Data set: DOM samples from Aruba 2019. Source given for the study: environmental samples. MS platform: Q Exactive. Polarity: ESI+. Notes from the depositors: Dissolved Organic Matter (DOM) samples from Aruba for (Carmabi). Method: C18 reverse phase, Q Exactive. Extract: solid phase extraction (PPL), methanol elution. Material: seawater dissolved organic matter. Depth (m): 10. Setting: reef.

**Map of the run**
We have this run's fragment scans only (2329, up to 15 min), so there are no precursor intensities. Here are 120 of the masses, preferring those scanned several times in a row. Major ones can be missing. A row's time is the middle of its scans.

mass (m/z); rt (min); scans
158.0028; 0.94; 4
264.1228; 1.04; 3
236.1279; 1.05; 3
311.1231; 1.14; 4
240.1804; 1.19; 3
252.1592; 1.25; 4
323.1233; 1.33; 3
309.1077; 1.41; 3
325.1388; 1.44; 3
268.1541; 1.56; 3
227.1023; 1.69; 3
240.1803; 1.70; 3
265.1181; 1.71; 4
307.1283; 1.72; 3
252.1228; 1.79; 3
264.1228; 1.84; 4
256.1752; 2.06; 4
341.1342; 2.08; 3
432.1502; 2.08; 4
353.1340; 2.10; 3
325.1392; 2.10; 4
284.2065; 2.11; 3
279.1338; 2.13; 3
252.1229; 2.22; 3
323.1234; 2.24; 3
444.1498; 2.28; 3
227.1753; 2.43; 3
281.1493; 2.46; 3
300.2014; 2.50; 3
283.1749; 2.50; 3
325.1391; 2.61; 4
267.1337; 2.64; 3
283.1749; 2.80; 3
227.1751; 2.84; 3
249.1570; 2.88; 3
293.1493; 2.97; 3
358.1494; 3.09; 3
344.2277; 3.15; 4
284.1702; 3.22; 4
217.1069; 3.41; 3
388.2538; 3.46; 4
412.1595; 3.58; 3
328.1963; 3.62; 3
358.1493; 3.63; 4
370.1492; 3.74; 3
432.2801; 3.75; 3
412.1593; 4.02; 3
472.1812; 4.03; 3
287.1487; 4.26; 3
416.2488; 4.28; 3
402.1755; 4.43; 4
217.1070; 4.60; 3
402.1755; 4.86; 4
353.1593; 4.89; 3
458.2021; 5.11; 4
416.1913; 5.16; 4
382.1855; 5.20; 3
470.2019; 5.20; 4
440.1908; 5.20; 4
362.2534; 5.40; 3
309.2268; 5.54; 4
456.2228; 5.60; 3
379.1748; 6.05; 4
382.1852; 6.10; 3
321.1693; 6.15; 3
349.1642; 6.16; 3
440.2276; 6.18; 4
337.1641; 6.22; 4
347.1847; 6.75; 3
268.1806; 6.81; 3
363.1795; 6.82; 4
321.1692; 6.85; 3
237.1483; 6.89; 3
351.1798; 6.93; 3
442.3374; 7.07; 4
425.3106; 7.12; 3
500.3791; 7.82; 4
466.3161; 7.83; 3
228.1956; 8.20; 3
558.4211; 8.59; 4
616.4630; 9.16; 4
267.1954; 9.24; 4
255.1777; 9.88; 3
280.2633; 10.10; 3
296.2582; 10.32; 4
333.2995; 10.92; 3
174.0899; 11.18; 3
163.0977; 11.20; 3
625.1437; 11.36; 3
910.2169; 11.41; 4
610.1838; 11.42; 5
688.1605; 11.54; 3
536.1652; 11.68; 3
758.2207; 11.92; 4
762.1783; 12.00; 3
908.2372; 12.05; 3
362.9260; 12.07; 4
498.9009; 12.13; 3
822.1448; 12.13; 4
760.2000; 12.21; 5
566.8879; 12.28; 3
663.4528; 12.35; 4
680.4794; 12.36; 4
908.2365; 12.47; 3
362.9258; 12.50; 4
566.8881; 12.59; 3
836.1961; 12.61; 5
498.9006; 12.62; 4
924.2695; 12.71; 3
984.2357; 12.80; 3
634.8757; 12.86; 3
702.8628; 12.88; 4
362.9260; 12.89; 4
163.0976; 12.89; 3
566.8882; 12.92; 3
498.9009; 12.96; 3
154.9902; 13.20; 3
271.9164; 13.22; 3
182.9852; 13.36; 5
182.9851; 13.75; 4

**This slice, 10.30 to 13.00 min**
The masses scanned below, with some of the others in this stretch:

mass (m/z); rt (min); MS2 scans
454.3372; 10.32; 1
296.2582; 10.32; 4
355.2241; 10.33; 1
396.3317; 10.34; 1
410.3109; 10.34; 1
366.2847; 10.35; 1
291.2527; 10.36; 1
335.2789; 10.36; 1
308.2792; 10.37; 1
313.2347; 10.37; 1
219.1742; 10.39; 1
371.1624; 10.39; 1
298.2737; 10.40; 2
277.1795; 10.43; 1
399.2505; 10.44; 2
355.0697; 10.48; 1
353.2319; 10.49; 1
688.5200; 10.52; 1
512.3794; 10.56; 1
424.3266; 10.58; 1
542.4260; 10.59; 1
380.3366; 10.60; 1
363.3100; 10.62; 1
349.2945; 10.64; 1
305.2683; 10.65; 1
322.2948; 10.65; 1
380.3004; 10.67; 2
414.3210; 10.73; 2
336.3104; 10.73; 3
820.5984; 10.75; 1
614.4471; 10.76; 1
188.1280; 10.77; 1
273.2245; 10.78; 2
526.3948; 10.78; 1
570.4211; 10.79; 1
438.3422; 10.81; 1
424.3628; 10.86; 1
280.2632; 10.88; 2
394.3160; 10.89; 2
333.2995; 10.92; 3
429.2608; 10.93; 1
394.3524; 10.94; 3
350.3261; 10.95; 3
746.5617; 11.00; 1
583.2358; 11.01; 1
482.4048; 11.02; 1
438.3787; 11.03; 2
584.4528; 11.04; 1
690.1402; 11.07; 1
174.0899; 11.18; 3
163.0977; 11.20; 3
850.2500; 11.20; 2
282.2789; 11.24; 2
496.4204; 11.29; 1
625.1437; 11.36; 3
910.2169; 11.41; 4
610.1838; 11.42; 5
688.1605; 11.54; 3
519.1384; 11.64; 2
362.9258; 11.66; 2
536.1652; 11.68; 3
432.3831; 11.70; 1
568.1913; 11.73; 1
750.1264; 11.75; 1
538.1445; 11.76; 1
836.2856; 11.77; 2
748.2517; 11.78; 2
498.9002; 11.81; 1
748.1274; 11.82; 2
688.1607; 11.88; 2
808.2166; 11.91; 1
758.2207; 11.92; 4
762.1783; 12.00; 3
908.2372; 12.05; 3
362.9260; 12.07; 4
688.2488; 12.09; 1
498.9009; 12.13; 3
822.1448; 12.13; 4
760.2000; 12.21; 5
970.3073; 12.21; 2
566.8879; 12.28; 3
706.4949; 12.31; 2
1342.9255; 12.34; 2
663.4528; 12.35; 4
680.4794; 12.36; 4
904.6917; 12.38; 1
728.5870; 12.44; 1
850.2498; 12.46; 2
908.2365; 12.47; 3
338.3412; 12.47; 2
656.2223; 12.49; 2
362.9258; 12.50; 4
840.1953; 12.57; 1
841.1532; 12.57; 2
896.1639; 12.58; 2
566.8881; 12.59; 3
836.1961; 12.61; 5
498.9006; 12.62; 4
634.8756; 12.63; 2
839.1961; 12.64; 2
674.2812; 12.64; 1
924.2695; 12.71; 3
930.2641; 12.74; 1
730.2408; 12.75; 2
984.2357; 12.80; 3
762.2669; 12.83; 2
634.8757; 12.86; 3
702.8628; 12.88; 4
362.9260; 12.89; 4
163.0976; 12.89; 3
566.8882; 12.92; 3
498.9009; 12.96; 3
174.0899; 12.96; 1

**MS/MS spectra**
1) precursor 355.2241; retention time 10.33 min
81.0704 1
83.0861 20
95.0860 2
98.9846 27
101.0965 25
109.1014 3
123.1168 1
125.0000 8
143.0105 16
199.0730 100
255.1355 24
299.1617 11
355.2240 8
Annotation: C16H36O6P+; most likely C16H35O6P as [M+H]+. No structure assigned. Estimated probability 0.98. Class: Organic phosphoric acids and derivatives.
Peak assignments:
- 355.2240 C16H36O6P+ precursor
- 299.1617 C12H28O6P+
- 255.1355 C10H24O5P+
- 199.0730 C6H16O5P+
- 143.0105 C2H8O5P+
- 125.0000 C2H6O4P+
- 101.0965 C6H13O+
- 98.9846 H4O4P+
- 83.0861 C6H11+
Structure candidates for C16H35O6P [M+H]+, most likely first:
- CCCCOCCOP(=O)(OCCCC)OCCOCCCC (in silico): 0.22
- something else: 0.78

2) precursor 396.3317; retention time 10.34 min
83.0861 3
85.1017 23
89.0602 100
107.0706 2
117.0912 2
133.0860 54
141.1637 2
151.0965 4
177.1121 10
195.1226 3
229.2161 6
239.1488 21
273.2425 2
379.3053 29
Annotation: [M+NH4]+ of C20H42O6; a weak lead is 2-[2-[2-[2-(2-decoxyethoxy)ethoxy]ethoxy]ethoxy]ethanol, CCCCCCCCCCOCCOCCOCCOCCOCCO or something close to it. Estimated probability 0.51. Class: Organooxygen compounds.
Peak assignments:
- 379.3053 C20H43O6+
- 239.1488 C10H23O6+
- 177.1121 C8H17O4+
- 133.0860 C6H13O3+
- 89.0602 C4H9O2+
- 85.1017 C6H13+

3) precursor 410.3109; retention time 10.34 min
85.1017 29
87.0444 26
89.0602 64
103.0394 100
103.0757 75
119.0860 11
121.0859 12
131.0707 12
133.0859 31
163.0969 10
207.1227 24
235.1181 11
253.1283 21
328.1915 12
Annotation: [M+NH4]+ of C20H40O7; a weak lead is 2-[2-[2-[2-(2-decoxyethoxy)ethoxy]ethoxy]ethoxy]acetic acid, CCCCCCCCCCOCCOCCOCCOCCOCC(=O)O or something close to it. Estimated probability 0.61. Class: Carboxylic acids and derivatives.
Peak assignments:
- 253.1283 C10H21O7+
- 207.1227 C9H19O5+
- 163.0969 C7H15O4+
- 133.0859 C6H13O3+
- 131.0707 C6H11O3+
- 121.0859 C5H13O3+
- 119.0860 C9H11+
- 103.0757 C5H11O2+
- 103.0394 C4H7O3+
- 89.0602 C4H9O2+
- 87.0444 C4H7O2+
- 85.1017 C6H13+

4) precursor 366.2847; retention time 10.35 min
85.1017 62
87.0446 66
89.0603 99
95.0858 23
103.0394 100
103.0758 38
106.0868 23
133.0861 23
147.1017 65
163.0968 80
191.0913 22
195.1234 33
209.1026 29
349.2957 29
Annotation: The ion is C18H40NO6+. Estimated probability 0.97.
Peak assignments:
- 209.1026 C8H17O6+
- 195.1234 C8H19O5+
- 191.0913 C8H15O5+
- 163.0968 C7H15O4+
- 147.1017 C7H15O3+
- 133.0861 C6H13O3+
- 103.0758 C5H11O2+
- 103.0394 C4H7O3+
- 95.0858 C7H11+
- 89.0603 C4H9O2+
- 87.0446 C4H7O2+
- 85.1017 C6H13+

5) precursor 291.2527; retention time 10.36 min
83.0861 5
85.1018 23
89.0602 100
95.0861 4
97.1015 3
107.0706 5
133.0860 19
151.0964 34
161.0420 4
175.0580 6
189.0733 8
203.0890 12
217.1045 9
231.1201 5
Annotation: [M+H]+ of C16H34O4; a weak lead is 2-[2-(2-decoxyethoxy)ethoxy]ethanol, CCCCCCCCCCOCCOCCOCCO or something close to it. Estimated probability 0.54. Class: Organooxygen compounds.
Peak assignments:
- 151.0964 C6H15O4+
- 107.0706 C4H11O3+
- 95.0861 C7H11+
- 85.1018 C6H13+
- 83.0861 C6H11+

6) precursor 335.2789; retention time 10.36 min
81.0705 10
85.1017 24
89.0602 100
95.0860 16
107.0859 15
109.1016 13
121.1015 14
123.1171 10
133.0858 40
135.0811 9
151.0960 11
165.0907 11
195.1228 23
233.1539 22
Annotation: C18H39O5+; most likely C18H38O5 as [M+H]+. No structure assigned. Estimated probability 0.94. Class: Organooxygen compounds.
Peak assignments:
- 195.1228 C8H19O5+
- 151.0960 C6H15O4+
- 135.0811 C9H11O+
- 123.1171 C9H15+
- 121.1015 C9H13+
- 109.1016 C8H13+
- 107.0859 C8H11+
- 95.0860 C7H11+
- 85.1017 C6H13+
- 81.0705 C6H9+
Structure candidates for C18H38O5 [M+H]+, most likely first:
- 2-[2-[2-(2-decoxyethoxy)ethoxy]ethoxy]ethanol, CCCCCCCCCCOCCOCCOCCOCCO: 0.17
- something else: 0.83

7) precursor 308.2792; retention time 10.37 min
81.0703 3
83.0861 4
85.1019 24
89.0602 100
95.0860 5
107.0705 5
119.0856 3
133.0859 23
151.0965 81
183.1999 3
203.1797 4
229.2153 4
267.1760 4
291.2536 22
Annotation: Elutes with scan 5, and together they fit one molecule, C16H34O4, as [M+H]+ there and [M+NH4]+ here. [M+NH4]+ of C16H34O4; a weak lead is 2-[2-(2-decoxyethoxy)ethoxy]ethanol, CCCCCCCCCCOCCOCCOCCO or something close to it. Estimated probability 0.56. Class: Organooxygen compounds.
Peak assignments:
- 291.2536 C16H35O4+
- 151.0965 C6H15O4+
- 107.0705 C4H11O3+
- 95.0860 C7H11+
- 85.1019 C6H13+

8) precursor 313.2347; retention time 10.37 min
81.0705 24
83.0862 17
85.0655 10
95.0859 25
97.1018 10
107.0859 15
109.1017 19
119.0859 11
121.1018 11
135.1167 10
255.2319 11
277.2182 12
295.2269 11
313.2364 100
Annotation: Comes out with scan 5, and the two masses fit one molecule, C16H34O4, as [M+H]+ there and [M+Na]+ here. So this ion is probably C16H34NaO4+.
Peak assignments:
- 313.2364 C16H34NaO4+ precursor
- 255.2319 C16H31O2+
- 135.1167 C10H15+
- 121.1018 C9H13+
- 119.0859 C9H11+
- 109.1017 C8H13+
- 107.0859 C8H11+
- 97.1018 C7H13+
- 95.0859 C7H11+
- 85.0655 C5H9O+
- 83.0862 C6H11+
- 81.0705 C6H9+

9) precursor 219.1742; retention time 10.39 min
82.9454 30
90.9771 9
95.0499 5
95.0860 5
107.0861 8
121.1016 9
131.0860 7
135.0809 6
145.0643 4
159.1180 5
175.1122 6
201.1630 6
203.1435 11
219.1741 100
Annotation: The ion is C15H23O+. Estimated probability 0.98.
Peak assignments:
- 219.1741 C15H23O+ precursor
- 203.1435 C14H19O+
- 175.1122 C12H15O+
- 159.1180 C12H15+
- 135.0809 C9H11O+
- 131.0860 C10H11+
- 121.1016 C9H13+
- 107.0861 C8H11+
- 95.0860 C7H11+
- 95.0499 C6H7O+
Structure candidates for C15H22O [M+H]+, most likely first:
- Suberosenone, C=C1C(=O)CC2C3CCC(C)C12CC3(C)C: 0.05
- CC1CCC=C2C(=O)CC3C(C3(C)C)C21C: 0.05
- 5alpha,7alpha,10betaH-3-Patchoulen-2-one, CC1=CC(=O)C23C(C)CCC(CC12)C3(C)C: 0.03
- something else: 0.87

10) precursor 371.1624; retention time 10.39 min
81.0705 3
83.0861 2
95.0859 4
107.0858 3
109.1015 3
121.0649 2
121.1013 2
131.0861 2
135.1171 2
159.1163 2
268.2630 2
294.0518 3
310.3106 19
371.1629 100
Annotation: Low-mass fragments fit 135.1171 C10H15+, 131.0861 C10H11+, 121.1013 C9H13+, 121.0649 C8H9O+, 109.1015 C8H13+, 107.0858 C8H11+, 95.0859 C7H11+, 83.0861 C6H11+, 81.0705 C6H9+.

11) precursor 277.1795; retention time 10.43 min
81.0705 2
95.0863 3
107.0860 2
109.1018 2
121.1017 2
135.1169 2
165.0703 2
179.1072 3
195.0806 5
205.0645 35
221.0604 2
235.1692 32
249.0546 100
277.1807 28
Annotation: The ion is C17H25O3+. This scan alone may not settle the call. Some main peaks are unassigned, so the spectrum may be mixed.

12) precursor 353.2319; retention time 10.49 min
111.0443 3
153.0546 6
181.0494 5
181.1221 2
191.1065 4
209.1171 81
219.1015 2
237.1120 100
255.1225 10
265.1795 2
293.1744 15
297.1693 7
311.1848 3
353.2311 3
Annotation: Best ion formula, uncertain: C20H33O5+. Estimated probability 0.83.
Peak assignments:
- 353.2311 C20H33O5+ precursor
- 297.1693 C16H25O5+
- 293.1744 C17H25O4+
- 255.1225 C13H19O5+
- 237.1120 C13H17O4+
- 209.1171 C12H17O3+
- 191.1065 C12H15O2+
- 181.0494 C9H9O4+
- 153.0546 C8H9O3+

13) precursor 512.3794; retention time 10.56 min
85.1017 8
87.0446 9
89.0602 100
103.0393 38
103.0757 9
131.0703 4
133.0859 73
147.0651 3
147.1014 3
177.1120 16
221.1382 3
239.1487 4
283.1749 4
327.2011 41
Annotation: C25H54NO9+; most likely C25H50O9 as [M+NH4]+. No structure assigned. Estimated probability 0.96.
Peak assignments:
- 327.2011 C14H31O8+
- 239.1487 C10H23O6+
- 177.1120 C8H17O4+
- 133.0859 C6H13O3+
- 103.0757 C5H11O2+
- 103.0393 C4H7O3+
- 89.0602 C4H9O2+
- 87.0446 C4H7O2+
- 85.1017 C6H13+
Structure candidates for C25H50O9 [M+NH4]+, most likely first:
- CCCCCCCCCCCOCCOCCOCCOCCOCCOCCOCC(=O)O: 0.43
- something else: 0.57

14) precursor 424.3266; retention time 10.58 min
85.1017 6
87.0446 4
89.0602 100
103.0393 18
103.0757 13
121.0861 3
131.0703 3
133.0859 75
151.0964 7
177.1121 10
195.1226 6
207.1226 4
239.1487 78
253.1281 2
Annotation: C21H46NO7+; most likely C21H42O7 as [M+NH4]+. No structure assigned. Estimated probability 0.98. Class: Carboxylic acids and derivatives.
Peak assignments:
- 239.1487 C10H23O6+
- 195.1226 C8H19O5+
- 177.1121 C8H17O4+
- 151.0964 C6H15O4+
- 133.0859 C6H13O3+
- 103.0757 C5H11O2+
- 103.0393 C4H7O3+
- 89.0602 C4H9O2+
- 87.0446 C4H7O2+
- 85.1017 C6H13+

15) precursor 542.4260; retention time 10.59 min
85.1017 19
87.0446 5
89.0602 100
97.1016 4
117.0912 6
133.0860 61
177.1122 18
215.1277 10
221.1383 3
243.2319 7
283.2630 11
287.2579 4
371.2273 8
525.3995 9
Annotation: [M+NH4]+ of C27H56O9; a weak lead is CCCCCCCCCCCOCCOCCOCCOCCOCCOCCOCCOCCO or something close to it. Estimated probability 0.51. Class: Organooxygen compounds.
Peak assignments:
- 525.3995 C27H57O9+
- 371.2273 C16H35O9+
- 283.2630 C18H35O2+
- 243.2319 C15H31O2+
- 215.1277 C11H19O4+
- 177.1122 C8H17O4+
- 133.0860 C6H13O3+
- 117.0912 C6H13O2+
- 97.1016 C7H13+
- 89.0602 C4H9O2+
- 87.0446 C4H7O2+
- 85.1017 C6H13+

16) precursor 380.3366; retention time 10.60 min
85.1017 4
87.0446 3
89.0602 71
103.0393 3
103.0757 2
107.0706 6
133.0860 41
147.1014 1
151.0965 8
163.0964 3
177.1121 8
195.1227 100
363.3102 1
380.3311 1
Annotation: [M+NH4]+ of C20H42O5; a weak lead is 3,6,9,12-Tetraoxatetracosan-1-ol, CCCCCCCCCCCCOCCOCCOCCOCCO or something close to it. Estimated probability 0.69. Class: Organooxygen compounds.
Peak assignments:
- 195.1227 C8H19O5+
- 151.0965 C6H15O4+
- 107.0706 C4H11O3+

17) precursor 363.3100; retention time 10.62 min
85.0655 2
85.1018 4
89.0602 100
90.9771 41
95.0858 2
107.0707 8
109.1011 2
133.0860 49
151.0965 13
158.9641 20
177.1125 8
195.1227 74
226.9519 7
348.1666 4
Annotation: Elutes with scan 16, and together they fit one molecule, C20H42O5, as [M+NH4]+ there and [M+H]+ here. The ion is then C20H43O5+.
Peak assignments:
- 195.1227 C8H19O5+
- 151.0965 C6H15O4+
- 107.0707 C4H11O3+
- 85.1018 C6H13+

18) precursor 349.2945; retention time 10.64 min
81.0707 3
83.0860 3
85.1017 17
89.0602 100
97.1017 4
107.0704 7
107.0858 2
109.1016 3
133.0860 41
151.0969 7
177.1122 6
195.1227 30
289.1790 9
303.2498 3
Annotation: C19H41O5+; most likely C19H40O5 as [M+H]+. No structure assigned. Estimated probability 0.98. Class: Organooxygen compounds.
Peak assignments:
- 195.1227 C8H19O5+
- 151.0969 C6H15O4+
- 107.0704 C4H11O3+
- 97.1017 C7H13+
- 85.1017 C6H13+

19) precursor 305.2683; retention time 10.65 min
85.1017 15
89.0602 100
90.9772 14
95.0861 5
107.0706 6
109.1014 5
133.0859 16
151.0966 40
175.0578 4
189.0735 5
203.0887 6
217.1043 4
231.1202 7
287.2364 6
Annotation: C17H37O4+; most likely C17H36O4 as [M+H]+. No structure assigned. Estimated probability 0.91. Class: Organooxygen compounds.
Peak assignments:
- 151.0966 C6H15O4+
- 109.1014 C8H13+
- 107.0706 C4H11O3+
- 95.0861 C7H11+
- 85.1017 C6H13+

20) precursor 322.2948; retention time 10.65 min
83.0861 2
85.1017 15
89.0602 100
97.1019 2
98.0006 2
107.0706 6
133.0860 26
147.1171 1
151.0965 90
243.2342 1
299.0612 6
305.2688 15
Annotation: Elutes with scan 19, and the two masses fit one molecule, C17H36O4, as [M+H]+ there and [M+NH4]+ here. [M+NH4]+ of C17H36O4; a weak lead is 2-[2-(2-undecoxyethoxy)ethoxy]ethanol, CCCCCCCCCCCOCCOCCOCCO or something close to it. Estimated probability 0.69. Class: Organooxygen compounds.
Peak assignments:
- 305.2688 C17H37O4+
- 151.0965 C6H15O4+
- 107.0706 C4H11O3+
- 85.1017 C6H13+

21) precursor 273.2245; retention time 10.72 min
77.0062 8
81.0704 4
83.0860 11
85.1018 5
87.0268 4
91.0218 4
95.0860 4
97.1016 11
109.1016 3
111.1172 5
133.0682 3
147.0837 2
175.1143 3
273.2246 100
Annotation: C16H33OS+; most likely C16H32OS as [M+H]+. No structure assigned. Estimated probability 0.90.
Peak assignments:
- 273.2246 C16H33OS+ precursor
- 147.0837 C7H15OS+
- 133.0682 C6H13OS+
- 111.1172 C8H15+
- 109.1016 C8H13+
- 97.1016 C7H13+
- 95.0860 C7H11+
- 91.0218 C3H7OS+
- 87.0268 C4H7S+
- 85.1018 C6H13+
- 83.0860 C6H11+
- 81.0704 C6H9+
- 77.0062 C2H5OS+

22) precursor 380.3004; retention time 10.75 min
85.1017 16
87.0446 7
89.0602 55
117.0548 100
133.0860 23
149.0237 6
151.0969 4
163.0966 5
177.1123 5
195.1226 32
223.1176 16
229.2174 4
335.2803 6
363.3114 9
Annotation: C19H42NO6+; most likely C19H38O6 as [M+NH4]+. No structure assigned. Estimated probability 0.99.
Peak assignments:
- 335.2803 C18H39O5+
- 223.1176 C9H19O6+
- 195.1226 C8H19O5+
- 177.1123 C8H17O4+
- 163.0966 C7H15O4+
- 151.0969 C6H15O4+
- 133.0860 C6H13O3+
- 117.0548 C5H9O3+
- 89.0602 C4H9O2+
- 87.0446 C4H7O2+
- 85.1017 C6H13+
Structure candidates for C19H38O6 [M+NH4]+, most likely first:
- methyl 2-[2-[2-(2-decoxyethoxy)ethoxy]ethoxy]acetate, CCCCCCCCCCOCCOCCOCCOCC(=O)OC: 0.46
- something else: 0.54

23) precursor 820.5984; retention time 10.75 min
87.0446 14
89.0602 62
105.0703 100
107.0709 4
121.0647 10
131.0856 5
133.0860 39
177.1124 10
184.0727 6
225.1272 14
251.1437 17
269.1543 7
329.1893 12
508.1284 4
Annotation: Best ion formula, uncertain: C40H86NO15+. The call may need more than this one scan. Estimated probability 0.67.
Peak assignments:
- 269.1543 C18H21O2+
- 251.1437 C18H19O+
- 225.1272 C16H17O+
- 177.1124 C8H17O4+
- 133.0860 C6H13O3+
- 131.0856 C10H11+
- 121.0647 C8H9O+
- 107.0709 C4H11O3+
- 105.0703 C8H9+
- 89.0602 C4H9O2+
- 87.0446 C4H7O2+

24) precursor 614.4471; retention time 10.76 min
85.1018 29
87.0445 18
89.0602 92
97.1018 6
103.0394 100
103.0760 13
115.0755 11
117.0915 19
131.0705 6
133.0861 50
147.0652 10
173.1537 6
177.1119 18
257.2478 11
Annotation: [M+NH4]+ of C30H60O11; a weak lead is CCCCCCCCCCCCOCCOCCOCCOCCOCCOCCOCCOCCOCC(=O)O or something close to it. Estimated probability 0.66. Class: Carboxylic acids and derivatives.
Peak assignments:
- 257.2478 C16H33O2+
- 177.1119 C8H17O4+
- 173.1537 C10H21O2+
- 147.0652 C6H11O4+
- 133.0861 C6H13O3+
- 131.0705 C6H11O3+
- 117.0915 C6H13O2+
- 115.0755 C6H11O2+
- 103.0760 C5H11O2+
- 103.0394 C4H7O3+
- 97.1018 C7H13+
- 89.0602 C4H9O2+
- 87.0445 C4H7O2+
- 85.1018 C6H13+

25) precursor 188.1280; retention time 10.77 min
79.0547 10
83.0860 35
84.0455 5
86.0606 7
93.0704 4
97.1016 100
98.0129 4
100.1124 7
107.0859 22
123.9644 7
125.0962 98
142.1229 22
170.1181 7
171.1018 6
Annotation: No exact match. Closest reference: Azelaic acid, O=C(O)CCCCCCCC(=O)O ([M+H]+ 189.1121), shifted by -0.9840 (+HN -O). Ion C9H18NO3+, neutral C9H17NO3. Likely change: O replaced by NH (such as acid to amide). The formula is firmer than the structure.
Peak assignments:
- 171.1018 C9H15O3+
- 170.1181 C9H16NO2+
- 142.1229 C8H16NO+
- 125.0962 C8H13O+
- 107.0859 C8H11+
- 100.1124 C6H14N+
- 97.1016 C7H13+
- 93.0704 C7H9+
- 86.0606 C4H8NO+
- 84.0455 C4H6NO+
- 83.0860 C6H11+
- 79.0547 C6H7+

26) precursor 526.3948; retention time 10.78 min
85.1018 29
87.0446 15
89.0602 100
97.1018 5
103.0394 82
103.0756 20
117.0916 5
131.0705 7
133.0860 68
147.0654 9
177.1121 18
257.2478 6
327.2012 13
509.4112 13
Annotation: C26H56NO9+; most likely C26H52O9 as [M+NH4]+. No structure assigned. Estimated probability 0.97.
Peak assignments:
- 327.2012 C14H31O8+
- 257.2478 C16H33O2+
- 177.1121 C8H17O4+
- 147.0654 C6H11O4+
- 133.0860 C6H13O3+
- 131.0705 C6H11O3+
- 117.0916 C6H13O2+
- 103.0756 C5H11O2+
- 103.0394 C4H7O3+
- 97.1018 C7H13+
- 89.0602 C4H9O2+
- 87.0446 C4H7O2+
- 85.1018 C6H13+
Structure candidates for C26H52O9 [M+NH4]+, most likely first:
- CCCCCCCCCCCCOCCOCCOCCOCCOCCOCCOCC(=O)O: 0.18
- something else: 0.82

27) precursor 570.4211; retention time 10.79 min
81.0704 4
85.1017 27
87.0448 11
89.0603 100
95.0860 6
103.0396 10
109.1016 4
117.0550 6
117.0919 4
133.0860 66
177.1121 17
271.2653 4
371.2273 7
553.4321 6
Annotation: C28H60NO10+; most likely C28H56O10 as [M+NH4]+. No structure assigned. Estimated probability 0.91. Class: Carboxylic acids and derivatives.
Peak assignments:
- 371.2273 C16H35O9+
- 177.1121 C8H17O4+
- 133.0860 C6H13O3+
- 117.0919 C6H13O2+
- 117.0550 C5H9O3+
- 103.0396 C4H7O3+
- 95.0860 C7H11+
- 89.0603 C4H9O2+
- 87.0448 C4H7O2+
- 85.1017 C6H13+
- 81.0704 C6H9+

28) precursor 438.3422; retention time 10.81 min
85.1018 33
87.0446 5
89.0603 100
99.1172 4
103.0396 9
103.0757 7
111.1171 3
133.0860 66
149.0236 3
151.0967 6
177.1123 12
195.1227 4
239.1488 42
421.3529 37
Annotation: C22H48NO7+; most likely C22H44O7 as [M+NH4]+. No structure assigned. Estimated probability 0.92.
Peak assignments:
- 239.1488 C10H23O6+
- 177.1123 C8H17O4+
- 151.0967 C6H15O4+
- 133.0860 C6H13O3+
- 103.0757 C5H11O2+
- 103.0396 C4H7O3+
- 89.0603 C4H9O2+
- 87.0446 C4H7O2+
- 85.1018 C6H13+

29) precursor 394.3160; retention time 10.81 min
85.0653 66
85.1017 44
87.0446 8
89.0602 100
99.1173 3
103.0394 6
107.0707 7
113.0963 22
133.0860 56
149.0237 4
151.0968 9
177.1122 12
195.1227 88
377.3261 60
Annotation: C20H44NO6+; most likely C20H40O6 as [M+NH4]+. No structure assigned. Estimated probability 0.96.
Peak assignments:
- 195.1227 C8H19O5+
- 177.1122 C8H17O4+
- 151.0968 C6H15O4+
- 133.0860 C6H13O3+
- 113.0963 C7H13O+
- 107.0707 C4H11O3+
- 103.0394 C4H7O3+
- 89.0602 C4H9O2+
- 87.0446 C4H7O2+
- 85.1017 C6H13+
- 85.0653 C5H9O+

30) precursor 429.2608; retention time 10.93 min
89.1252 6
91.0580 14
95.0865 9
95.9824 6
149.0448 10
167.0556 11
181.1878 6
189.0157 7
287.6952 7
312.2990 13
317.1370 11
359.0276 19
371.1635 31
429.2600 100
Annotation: The ion is C24H38NaO5+. This ion alone may not settle the call.

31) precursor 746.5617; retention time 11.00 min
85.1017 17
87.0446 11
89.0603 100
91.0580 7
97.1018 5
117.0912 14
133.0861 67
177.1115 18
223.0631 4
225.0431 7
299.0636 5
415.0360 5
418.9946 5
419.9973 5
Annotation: C37H80NO13+; most likely C37H76O13 as [M+NH4]+. No structure assigned. Estimated probability 0.74.
Peak assignments:
- 177.1115 C8H17O4+
- 133.0861 C6H13O3+
- 117.0912 C6H13O2+
- 97.1018 C7H13+
- 89.0603 C4H9O2+
- 87.0446 C4H7O2+
- 85.1017 C6H13+
Structure candidates for C37H76O13 [M+NH4]+, most likely first:
- CCCCCCCCCCCCCOCCOCCOCCOCCOCCOCCOCCOCCOCCOCCOCCOCCO: 0.37
- CC(C)CCCCCCCCCCOCCOCCOCCOCCOCCOCCOCCOCCOCCOCCOCCOCCO: 0.04
- something else: 0.59

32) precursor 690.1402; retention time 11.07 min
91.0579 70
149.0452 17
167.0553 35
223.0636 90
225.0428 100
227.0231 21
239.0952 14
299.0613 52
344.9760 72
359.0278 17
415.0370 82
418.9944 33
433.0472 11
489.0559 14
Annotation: Likely siloxane background ion. Estimated probability 0.95.

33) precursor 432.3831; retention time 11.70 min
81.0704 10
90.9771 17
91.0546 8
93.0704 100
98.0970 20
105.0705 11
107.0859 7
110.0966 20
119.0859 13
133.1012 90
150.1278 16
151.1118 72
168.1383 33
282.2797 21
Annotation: C28H50NO2+; most likely C28H49NO2 as [M+H]+. No structure assigned. Estimated probability 0.75.
Peak assignments:
- 282.2797 C18H36NO+
- 168.1383 C10H18NO+
- 151.1118 C10H15O+
- 150.1278 C10H16N+
- 133.1012 C10H13+
- 119.0859 C9H11+
- 110.0966 C7H12N+
- 107.0859 C8H11+
- 105.0705 C8H9+
- 98.0970 C6H12N+
- 93.0704 C7H9+
- 91.0546 C7H7+
- 81.0704 C6H9+

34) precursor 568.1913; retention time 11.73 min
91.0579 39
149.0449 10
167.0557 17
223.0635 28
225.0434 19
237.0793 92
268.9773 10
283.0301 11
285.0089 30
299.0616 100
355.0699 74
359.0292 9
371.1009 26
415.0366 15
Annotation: Likely siloxane background ion. Estimated probability 0.95.

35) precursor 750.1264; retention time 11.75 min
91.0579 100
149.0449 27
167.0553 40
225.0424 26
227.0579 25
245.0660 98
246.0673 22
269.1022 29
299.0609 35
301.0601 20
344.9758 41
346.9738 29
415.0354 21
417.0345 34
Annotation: Low-mass fragments fit 149.0449 C5H9O5+.

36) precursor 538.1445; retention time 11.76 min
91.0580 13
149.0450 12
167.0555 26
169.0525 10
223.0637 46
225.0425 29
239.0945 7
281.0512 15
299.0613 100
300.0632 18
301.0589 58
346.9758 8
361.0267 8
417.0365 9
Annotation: Low-mass fragments fit 149.0450 C5H9O5+.

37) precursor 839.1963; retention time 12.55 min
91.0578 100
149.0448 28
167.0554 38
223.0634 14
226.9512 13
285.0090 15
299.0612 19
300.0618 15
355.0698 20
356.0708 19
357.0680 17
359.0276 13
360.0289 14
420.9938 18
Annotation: Low-mass fragments fit 149.0448 C5H9O5+.

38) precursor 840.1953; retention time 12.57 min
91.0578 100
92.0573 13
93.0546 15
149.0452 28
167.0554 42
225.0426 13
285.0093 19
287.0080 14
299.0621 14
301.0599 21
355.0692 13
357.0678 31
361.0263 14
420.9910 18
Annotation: Low-mass fragments fit 93.0546 C3H9O3+.

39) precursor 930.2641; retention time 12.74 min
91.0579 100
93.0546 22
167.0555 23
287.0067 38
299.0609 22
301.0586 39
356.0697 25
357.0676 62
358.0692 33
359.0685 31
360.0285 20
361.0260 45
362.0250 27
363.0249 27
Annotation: Low-mass fragments fit 93.0546 C3H9O3+.

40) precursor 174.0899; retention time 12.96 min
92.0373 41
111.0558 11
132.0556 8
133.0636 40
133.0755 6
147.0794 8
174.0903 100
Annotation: Mass differences fit HCN to 147.0794. Low-mass fragments fit 132.0556 C7H6N3+.

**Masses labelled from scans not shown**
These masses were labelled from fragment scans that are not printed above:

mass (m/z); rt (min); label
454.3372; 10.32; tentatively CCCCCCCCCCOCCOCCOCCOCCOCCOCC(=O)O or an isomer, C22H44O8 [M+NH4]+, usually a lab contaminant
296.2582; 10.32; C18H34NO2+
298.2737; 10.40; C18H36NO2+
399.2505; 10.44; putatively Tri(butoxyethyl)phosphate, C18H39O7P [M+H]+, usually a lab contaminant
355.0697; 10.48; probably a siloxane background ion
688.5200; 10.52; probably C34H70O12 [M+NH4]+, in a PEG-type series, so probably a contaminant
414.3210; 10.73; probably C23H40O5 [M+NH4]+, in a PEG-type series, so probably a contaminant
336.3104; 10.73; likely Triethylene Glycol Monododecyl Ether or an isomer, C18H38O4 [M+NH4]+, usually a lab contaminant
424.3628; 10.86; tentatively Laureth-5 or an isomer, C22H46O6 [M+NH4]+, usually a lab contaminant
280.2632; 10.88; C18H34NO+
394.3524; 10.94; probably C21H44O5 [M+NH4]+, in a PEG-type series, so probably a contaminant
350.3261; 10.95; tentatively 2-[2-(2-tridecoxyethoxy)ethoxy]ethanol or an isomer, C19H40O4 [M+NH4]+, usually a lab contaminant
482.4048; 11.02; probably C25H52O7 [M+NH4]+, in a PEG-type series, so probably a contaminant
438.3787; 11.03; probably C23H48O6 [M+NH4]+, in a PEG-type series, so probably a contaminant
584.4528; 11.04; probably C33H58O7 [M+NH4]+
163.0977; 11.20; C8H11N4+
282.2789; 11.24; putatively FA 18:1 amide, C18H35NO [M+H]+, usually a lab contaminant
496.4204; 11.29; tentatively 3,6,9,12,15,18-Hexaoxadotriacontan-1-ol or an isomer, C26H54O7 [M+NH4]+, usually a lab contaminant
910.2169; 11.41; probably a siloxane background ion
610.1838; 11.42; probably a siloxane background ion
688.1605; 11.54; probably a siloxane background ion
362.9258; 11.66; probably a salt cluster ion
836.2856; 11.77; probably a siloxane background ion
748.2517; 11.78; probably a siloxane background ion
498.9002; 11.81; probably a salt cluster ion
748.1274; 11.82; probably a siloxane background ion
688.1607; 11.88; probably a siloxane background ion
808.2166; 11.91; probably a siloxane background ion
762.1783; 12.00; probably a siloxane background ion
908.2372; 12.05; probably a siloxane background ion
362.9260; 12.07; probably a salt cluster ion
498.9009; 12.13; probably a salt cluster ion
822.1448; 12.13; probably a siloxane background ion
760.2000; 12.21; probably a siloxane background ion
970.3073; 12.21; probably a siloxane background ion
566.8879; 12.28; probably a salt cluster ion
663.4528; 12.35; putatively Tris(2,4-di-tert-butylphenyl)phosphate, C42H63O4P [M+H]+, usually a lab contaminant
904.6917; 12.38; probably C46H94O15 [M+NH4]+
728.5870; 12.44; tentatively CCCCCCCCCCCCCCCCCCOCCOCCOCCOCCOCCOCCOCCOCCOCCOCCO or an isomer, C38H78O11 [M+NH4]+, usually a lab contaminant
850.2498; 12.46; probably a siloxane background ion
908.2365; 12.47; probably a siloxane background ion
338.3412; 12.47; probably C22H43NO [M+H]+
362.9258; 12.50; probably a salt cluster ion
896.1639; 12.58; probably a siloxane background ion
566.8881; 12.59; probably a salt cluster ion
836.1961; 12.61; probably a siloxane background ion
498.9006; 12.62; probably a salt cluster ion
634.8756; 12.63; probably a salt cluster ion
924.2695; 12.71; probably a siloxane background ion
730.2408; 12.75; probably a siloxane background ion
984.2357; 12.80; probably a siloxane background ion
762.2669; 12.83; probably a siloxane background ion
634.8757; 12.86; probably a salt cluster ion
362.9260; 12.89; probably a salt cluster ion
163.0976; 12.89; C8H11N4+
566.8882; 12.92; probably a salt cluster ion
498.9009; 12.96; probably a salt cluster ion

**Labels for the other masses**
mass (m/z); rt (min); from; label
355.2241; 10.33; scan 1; probably C16H35O6P [M+H]+
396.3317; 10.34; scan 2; tentatively 2-[2-[2-[2-(2-decoxyethoxy)ethoxy]ethoxy]ethoxy]ethanol or an isomer, C20H42O6 [M+NH4]+, usually a lab contaminant
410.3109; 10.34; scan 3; tentatively 2-[2-[2-[2-(2-decoxyethoxy)ethoxy]ethoxy]ethoxy]acetic acid or an isomer, C20H40O7 [M+NH4]+, usually a lab contaminant
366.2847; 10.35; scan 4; C18H40NO6+, in a PEG-type series, so probably a contaminant
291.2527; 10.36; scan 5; tentatively 2-[2-(2-decoxyethoxy)ethoxy]ethanol or an isomer, C16H34O4 [M+H]+, usually a lab contaminant
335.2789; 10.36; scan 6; probably C18H38O5 [M+H]+
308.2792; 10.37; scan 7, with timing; probably [M+NH4]+ of the molecule that gives 291.2527 (tentatively 2-[2-(2-decoxyethoxy)ethoxy]ethanol or an isomer), usually a lab contaminant
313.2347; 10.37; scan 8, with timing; probably [M+Na]+ of the molecule that gives 291.2527 (tentatively 2-[2-(2-decoxyethoxy)ethoxy]ethanol or an isomer), usually a lab contaminant
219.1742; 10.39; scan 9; C15H23O+
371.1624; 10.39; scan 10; not assigned
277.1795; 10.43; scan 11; probably C17H25O3+ (the spectrum may be mixed)
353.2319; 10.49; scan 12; tentatively C20H33O5+
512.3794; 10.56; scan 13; probably C25H50O9 [M+NH4]+, in a PEG-type series, so probably a contaminant
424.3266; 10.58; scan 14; probably C21H42O7 [M+NH4]+, in a PEG-type series, so probably a contaminant
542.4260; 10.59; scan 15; tentatively CCCCCCCCCCCOCCOCCOCCOCCOCCOCCOCCOCCO or an isomer, C27H56O9 [M+NH4]+, usually a lab contaminant
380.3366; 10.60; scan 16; tentatively 3,6,9,12-Tetraoxatetracosan-1-ol or an isomer, C20H42O5 [M+NH4]+, usually a lab contaminant
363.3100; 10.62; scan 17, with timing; probably [M+H]+ of the molecule that gives 380.3366 (tentatively 3,6,9,12-Tetraoxatetracosan-1-ol or an isomer), usually a lab contaminant
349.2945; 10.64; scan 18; probably C19H40O5 [M+H]+
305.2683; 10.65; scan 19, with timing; probably [M+H]+ of the molecule that gives 322.2948 (tentatively 2-[2-(2-undecoxyethoxy)ethoxy]ethanol or an isomer), usually a lab contaminant
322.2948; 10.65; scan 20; tentatively 2-[2-(2-undecoxyethoxy)ethoxy]ethanol or an isomer, C17H36O4 [M+NH4]+, usually a lab contaminant
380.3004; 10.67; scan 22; probably C19H38O6 [M+NH4]+, in a PEG-type series, so probably a contaminant
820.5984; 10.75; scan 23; tentatively C40H86NO15+
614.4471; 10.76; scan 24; tentatively CCCCCCCCCCCCOCCOCCOCCOCCOCCOCCOCCOCCOCC(=O)O or an isomer, C30H60O11 [M+NH4]+, usually a lab contaminant
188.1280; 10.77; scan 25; probably C9H17NO3 [M+H]+
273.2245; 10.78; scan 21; probably C16H32OS [M+H]+
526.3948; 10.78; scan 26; probably C26H52O9 [M+NH4]+
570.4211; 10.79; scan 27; probably C28H56O10 [M+NH4]+
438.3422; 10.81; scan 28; probably C22H44O7 [M+NH4]+
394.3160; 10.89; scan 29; probably C20H40O6 [M+NH4]+
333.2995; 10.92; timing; probably [M+H]+ of the molecule that gives 350.3261 (tentatively 2-[2-(2-tridecoxyethoxy)ethoxy]ethanol or an isomer), usually a lab contaminant
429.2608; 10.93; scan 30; probably C24H38NaO5+
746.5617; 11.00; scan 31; probably C37H76O13 [M+NH4]+, in a PEG-type series, so probably a contaminant
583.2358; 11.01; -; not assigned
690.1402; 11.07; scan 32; probably a siloxane background ion
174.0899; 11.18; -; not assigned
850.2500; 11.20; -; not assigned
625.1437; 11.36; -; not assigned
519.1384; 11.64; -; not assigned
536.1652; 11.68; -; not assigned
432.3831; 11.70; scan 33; probably C28H49NO2 [M+H]+
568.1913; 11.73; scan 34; probably a siloxane background ion
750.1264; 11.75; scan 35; not assigned
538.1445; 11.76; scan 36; not assigned
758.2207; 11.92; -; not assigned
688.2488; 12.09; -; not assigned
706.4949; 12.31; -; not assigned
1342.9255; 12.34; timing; probably [2M+NH4]+ of the molecule that gives 663.4528 (putatively Tris(2,4-di-tert-butylphenyl)phosphate), usually a lab contaminant
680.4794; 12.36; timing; probably [M+NH4]+ of the molecule that gives 663.4528 (putatively Tris(2,4-di-tert-butylphenyl)phosphate), usually a lab contaminant
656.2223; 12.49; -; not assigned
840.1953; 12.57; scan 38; not assigned
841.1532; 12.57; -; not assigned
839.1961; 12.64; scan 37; not assigned
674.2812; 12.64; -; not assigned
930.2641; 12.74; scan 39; not assigned
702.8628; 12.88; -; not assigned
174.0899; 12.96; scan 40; not assigned

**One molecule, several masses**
- At 10.36 min, 3 masses probably come from one molecule, tentatively 2-[2-(2-decoxyethoxy)ethoxy]ethanol or an isomer (C16H34O4), usually a lab contaminant: 291.2527 [M+H]+, 313.2347 [M+Na]+ and 308.2792 [M+NH4]+.
- At 10.60 min, 2 masses probably come from one molecule, tentatively 3,6,9,12-Tetraoxatetracosan-1-ol or an isomer (C20H42O5), usually a lab contaminant: 380.3366 [M+NH4]+ and 363.3100 [M+H]+.
- At 10.65 min, 2 masses probably come from one molecule, tentatively 2-[2-(2-undecoxyethoxy)ethoxy]ethanol or an isomer (C17H36O4), usually a lab contaminant: 322.2948 [M+NH4]+ and 305.2683 [M+H]+.
- At 10.95 min, 2 masses probably come from one molecule, tentatively 2-[2-(2-tridecoxyethoxy)ethoxy]ethanol or an isomer (C19H40O4), usually a lab contaminant: 350.3261 [M+NH4]+ and 333.2995 [M+H]+.
- At 12.35 min, 3 masses probably come from one molecule, putatively Tris(2,4-di-tert-butylphenyl)phosphate (C42H63O4P), usually a lab contaminant: 663.4528 [M+H]+, 680.4794 [M+NH4]+ and 1342.9255 [2M+NH4]+.